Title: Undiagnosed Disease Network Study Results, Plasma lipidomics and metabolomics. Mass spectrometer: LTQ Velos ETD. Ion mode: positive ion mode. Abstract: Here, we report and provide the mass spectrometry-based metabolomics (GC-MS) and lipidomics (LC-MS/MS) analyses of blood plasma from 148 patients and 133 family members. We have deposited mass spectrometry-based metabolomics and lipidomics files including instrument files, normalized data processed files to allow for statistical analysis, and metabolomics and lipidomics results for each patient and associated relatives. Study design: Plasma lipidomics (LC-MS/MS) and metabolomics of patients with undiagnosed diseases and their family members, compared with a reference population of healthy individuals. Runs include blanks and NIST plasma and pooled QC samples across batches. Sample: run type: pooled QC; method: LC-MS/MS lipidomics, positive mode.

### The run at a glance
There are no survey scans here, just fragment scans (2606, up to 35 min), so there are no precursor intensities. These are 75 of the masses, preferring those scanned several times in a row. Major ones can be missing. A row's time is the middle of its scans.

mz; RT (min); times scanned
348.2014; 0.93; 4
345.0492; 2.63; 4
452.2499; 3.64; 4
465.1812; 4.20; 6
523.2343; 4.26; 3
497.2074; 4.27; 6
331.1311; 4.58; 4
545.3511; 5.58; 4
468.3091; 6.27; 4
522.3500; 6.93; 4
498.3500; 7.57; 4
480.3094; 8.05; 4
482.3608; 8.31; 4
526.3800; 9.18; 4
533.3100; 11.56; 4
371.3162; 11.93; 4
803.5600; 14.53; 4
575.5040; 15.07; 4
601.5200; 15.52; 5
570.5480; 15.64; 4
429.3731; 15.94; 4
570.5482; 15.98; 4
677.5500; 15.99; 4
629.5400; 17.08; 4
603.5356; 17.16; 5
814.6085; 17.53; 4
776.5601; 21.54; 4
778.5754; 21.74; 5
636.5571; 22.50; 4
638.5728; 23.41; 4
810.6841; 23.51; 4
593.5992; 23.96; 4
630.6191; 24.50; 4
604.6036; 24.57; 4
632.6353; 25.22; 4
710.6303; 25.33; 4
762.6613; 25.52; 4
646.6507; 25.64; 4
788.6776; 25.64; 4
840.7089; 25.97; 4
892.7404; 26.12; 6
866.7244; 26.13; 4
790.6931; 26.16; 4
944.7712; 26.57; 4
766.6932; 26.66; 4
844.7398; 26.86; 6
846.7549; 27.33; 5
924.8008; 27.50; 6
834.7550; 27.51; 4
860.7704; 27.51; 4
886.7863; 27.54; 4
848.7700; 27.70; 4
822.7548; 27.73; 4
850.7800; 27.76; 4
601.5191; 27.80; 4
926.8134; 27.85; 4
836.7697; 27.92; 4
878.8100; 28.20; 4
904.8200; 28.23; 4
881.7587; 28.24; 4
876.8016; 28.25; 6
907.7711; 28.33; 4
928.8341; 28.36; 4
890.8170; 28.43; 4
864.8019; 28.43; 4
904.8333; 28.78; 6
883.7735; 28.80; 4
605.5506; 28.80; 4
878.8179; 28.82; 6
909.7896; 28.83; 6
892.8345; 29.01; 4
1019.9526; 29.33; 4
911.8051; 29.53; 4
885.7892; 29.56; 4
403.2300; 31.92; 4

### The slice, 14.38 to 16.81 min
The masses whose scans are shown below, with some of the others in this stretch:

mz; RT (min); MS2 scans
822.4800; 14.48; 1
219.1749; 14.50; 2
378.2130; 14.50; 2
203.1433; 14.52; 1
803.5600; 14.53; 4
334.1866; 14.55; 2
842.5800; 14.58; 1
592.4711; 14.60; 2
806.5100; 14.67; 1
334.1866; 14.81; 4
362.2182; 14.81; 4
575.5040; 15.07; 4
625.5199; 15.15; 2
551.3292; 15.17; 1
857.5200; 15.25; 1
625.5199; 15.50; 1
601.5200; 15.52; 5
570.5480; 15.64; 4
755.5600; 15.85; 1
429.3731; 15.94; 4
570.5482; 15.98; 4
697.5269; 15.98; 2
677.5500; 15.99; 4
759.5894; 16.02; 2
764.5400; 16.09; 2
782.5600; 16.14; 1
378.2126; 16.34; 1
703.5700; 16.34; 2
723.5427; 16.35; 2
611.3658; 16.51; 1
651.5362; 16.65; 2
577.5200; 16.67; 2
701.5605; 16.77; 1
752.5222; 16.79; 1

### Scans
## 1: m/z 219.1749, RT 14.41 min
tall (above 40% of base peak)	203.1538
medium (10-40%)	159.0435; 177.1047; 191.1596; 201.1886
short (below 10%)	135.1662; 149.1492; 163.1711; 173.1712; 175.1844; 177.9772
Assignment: Ion formula probably C15H23O+. This scan alone may not settle the call. Some main peaks are unassigned, so the spectrum may be mixed.

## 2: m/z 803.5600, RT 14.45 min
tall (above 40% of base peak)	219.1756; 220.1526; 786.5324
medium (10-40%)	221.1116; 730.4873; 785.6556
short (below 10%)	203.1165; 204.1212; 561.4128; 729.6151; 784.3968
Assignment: Tentatively Irganox 3114, CC(C)(C)c1cc(Cn2c(=O)n(Cc3cc(C(C)(C)C)c(O)c(C(C)(C)C)c3)c(=O)n(Cc3cc(C(C)(C)C)c(O)c(C(C)(C)C)c3)c2=O)cc(C(C)(C)C)c1O or a related isomer (C48H69N3O6, [M+NH4]+). The selected precursor is its M+2 isotope peak.

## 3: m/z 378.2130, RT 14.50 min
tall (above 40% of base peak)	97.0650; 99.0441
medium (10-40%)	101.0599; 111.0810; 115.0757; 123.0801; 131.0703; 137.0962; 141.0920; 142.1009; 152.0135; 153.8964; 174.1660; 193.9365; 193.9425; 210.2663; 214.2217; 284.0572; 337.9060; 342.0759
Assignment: Ion formula probably C17H32NO8+. The call may need more than this one scan.
Peak formulas, by exact mass: 97.0650 = C6H9O+; 99.0441 = C5H7O2+; 101.0599 = C5H9O2+; 111.0810 = C7H11O+; 115.0757 = C6H11O2+; 123.0801 = C8H11O+; 131.0703 = C6H11O3+; 137.0962 = C9H13O+; 141.0920 = C8H13O2+

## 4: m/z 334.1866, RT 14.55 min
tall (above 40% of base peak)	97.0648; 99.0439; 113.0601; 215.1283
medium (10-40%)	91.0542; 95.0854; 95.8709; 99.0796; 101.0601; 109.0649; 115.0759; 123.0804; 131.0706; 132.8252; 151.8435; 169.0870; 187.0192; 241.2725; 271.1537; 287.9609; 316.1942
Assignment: Ion formula probably C15H28NO7+. The call may need more than this one scan.
Peak formulas, by exact mass: 91.0542 = C7H7+; 95.0854 = C7H11+; 97.0648 = C6H9O+; 99.0439 = C5H7O2+; 101.0601 = C5H9O2+; 109.0649 = C7H9O+; 113.0601 = C6H9O2+; 115.0759 = C6H11O2+; 123.0804 = C8H11O+; 131.0706 = C6H11O3+; 169.0870 = C9H13O3+; 215.1283 = C11H19O4+; 271.1537 = C14H23O5+ (loss of CH5NO2)

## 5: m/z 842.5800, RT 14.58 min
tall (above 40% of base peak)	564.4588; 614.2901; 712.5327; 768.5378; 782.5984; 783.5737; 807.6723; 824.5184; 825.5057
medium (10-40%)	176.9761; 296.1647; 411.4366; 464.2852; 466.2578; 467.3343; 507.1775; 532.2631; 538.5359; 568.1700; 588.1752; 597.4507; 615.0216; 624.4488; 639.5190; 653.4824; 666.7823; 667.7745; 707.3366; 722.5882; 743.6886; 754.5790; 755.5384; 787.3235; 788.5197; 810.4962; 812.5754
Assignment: Ion formula probably C50H76N5O6+. Another ion of the same compound would help confirm this.

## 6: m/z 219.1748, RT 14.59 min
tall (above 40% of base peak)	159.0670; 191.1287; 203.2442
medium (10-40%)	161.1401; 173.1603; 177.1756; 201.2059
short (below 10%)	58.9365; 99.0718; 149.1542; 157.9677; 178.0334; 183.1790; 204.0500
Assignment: Ion formula probably C15H23O+. This scan alone may not settle the call. Some main peaks are unassigned, so the spectrum may be mixed.

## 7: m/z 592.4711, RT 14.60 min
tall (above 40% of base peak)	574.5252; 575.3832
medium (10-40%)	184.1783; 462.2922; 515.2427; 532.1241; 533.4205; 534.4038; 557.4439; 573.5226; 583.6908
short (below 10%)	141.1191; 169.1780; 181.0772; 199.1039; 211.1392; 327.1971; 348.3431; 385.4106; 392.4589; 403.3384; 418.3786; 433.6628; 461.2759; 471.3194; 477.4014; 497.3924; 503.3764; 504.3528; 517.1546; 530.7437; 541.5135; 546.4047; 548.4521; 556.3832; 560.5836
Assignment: Composition C32H67NO6P+; not identified further. This scan alone may not settle the call.

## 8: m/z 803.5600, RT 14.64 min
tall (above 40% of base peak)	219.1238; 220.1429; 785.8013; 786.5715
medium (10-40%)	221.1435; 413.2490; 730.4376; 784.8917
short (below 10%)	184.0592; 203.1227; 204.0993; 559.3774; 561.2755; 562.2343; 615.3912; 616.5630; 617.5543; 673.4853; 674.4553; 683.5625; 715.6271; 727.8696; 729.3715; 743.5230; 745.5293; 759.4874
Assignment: Tentatively Irganox 3114, CC(C)(C)c1cc(Cn2c(=O)n(Cc3cc(C(C)(C)C)c(O)c(C(C)(C)C)c3)c(=O)n(Cc3cc(C(C)(C)C)c(O)c(C(C)(C)C)c3)c2=O)cc(C(C)(C)C)c1O (C48H69N3O6, [M+NH4]+). The selected precursor is its M+2 isotope peak.

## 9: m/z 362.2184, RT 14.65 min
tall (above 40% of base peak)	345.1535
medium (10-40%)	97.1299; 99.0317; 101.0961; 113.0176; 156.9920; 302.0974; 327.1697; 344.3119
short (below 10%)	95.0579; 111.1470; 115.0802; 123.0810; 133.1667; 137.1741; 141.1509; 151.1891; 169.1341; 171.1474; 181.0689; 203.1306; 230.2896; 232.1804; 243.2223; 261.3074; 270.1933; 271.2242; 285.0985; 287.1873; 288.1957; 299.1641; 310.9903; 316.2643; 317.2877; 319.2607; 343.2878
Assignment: Composition C17H32NO7+; not identified further. This scan alone may not settle the call.

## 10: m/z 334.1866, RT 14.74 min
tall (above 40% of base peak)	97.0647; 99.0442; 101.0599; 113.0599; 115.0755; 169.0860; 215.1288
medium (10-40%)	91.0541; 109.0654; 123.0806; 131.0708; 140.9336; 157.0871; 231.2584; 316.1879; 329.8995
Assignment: Ion formula probably C15H28NO7+. The call may need more than this one scan.
Peak formulas, by exact mass: 91.0541 = C7H7+; 97.0647 = C6H9O+; 99.0442 = C5H7O2+; 101.0599 = C5H9O2+; 109.0654 = C7H9O+; 113.0599 = C6H9O2+; 115.0755 = C6H11O2+; 123.0806 = C8H11O+; 131.0708 = C6H11O3+; 157.0871 = C8H13O3+; 169.0860 = C9H13O3+; 215.1288 = C11H19O4+

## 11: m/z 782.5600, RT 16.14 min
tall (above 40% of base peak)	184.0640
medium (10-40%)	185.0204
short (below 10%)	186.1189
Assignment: Ion formula probably C44H79NO8P+. The selected precursor is its M+2 isotope peak.

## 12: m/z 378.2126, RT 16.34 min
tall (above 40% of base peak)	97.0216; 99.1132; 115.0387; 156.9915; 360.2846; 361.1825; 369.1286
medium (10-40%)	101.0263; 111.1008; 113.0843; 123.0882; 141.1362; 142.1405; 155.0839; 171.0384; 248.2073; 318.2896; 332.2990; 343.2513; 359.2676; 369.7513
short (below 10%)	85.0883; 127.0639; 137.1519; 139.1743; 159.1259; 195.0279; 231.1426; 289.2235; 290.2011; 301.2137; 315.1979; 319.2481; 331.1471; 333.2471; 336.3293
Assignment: Small ions: 115.0387 C5H7O3+. Formula: undetermined. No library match.

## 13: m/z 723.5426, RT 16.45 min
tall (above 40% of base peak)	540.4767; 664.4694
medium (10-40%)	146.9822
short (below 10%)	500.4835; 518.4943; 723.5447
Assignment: Tentatively the lipid SM 34:2;O2 (C39H77N2O6P, [M+Na]+).
Peak formulas, by exact mass: 146.9822 = C2H5NaO4P+; 664.4694 = C36H68NNaO6P+ (loss of C3H9N); 723.5447 = C39H77N2NaO6P+ precursor

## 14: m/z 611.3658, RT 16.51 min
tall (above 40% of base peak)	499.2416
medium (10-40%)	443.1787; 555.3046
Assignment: Ion formula probably C40H52O3P+. Class: Benzene and substituted derivatives.
Candidates for C40H51O3P [M+H]+, with the chance of each: CC(C)(C)c1ccc(OP(Oc2ccc(-c3ccccc3)cc2)Oc2ccc(C(C)(C)C)cc2C(C)(C)C)c(C(C)(C)C)c1 (in silico): 0.10; other: 0.90
Peak formulas, by exact mass: 443.1787 = C28H28O3P+; 499.2416 = C32H36O3P+; 555.3046 = C36H44O3P+ (loss of C4H8)

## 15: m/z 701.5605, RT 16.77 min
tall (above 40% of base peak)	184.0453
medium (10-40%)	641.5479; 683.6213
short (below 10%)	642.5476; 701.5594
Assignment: Ion formula probably C39H78N2O6P+. This scan alone may not settle the call.

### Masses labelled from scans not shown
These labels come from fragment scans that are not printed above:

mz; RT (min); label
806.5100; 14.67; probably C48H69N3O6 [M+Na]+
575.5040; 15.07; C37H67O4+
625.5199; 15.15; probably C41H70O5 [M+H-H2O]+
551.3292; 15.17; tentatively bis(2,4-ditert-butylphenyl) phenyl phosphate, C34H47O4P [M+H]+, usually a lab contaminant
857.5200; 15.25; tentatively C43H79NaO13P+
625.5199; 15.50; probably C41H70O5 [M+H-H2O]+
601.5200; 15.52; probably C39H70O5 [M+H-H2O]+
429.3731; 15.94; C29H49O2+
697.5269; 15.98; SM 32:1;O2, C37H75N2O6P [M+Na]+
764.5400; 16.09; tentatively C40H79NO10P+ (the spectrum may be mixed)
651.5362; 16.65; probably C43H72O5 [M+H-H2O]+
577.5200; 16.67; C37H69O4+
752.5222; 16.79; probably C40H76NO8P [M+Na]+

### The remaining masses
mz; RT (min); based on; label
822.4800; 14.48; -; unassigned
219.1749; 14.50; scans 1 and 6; tentatively C15H23O+ (the spectrum may be mixed)
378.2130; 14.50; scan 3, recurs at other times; tentatively C17H32NO8+ (perhaps background, or a peak's tail)
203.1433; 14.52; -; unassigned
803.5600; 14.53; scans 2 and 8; perhaps an isotope peak of C48H73N4O6+
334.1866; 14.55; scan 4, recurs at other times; tentatively C15H28NO7+ (perhaps background, or a peak's tail)
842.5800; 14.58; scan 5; tentatively C50H76N5O6+
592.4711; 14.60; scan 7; probably C32H67NO6P+
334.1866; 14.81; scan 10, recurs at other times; tentatively C15H28NO7+ (perhaps background, or a peak's tail)
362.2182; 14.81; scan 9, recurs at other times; probably C17H32NO7+ (perhaps background, or a peak's tail)
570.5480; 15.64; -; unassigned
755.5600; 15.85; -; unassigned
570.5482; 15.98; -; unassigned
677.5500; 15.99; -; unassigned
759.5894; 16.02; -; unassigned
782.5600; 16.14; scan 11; perhaps an isotope peak of C44H79NO8P+
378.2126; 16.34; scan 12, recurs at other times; unassigned (perhaps background, or a peak's tail)
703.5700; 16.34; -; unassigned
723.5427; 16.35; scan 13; tentatively SM 34:2;O2, C39H77N2O6P [M+Na]+
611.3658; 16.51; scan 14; tentatively C40H52O3P+
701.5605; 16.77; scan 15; tentatively C39H78N2O6P+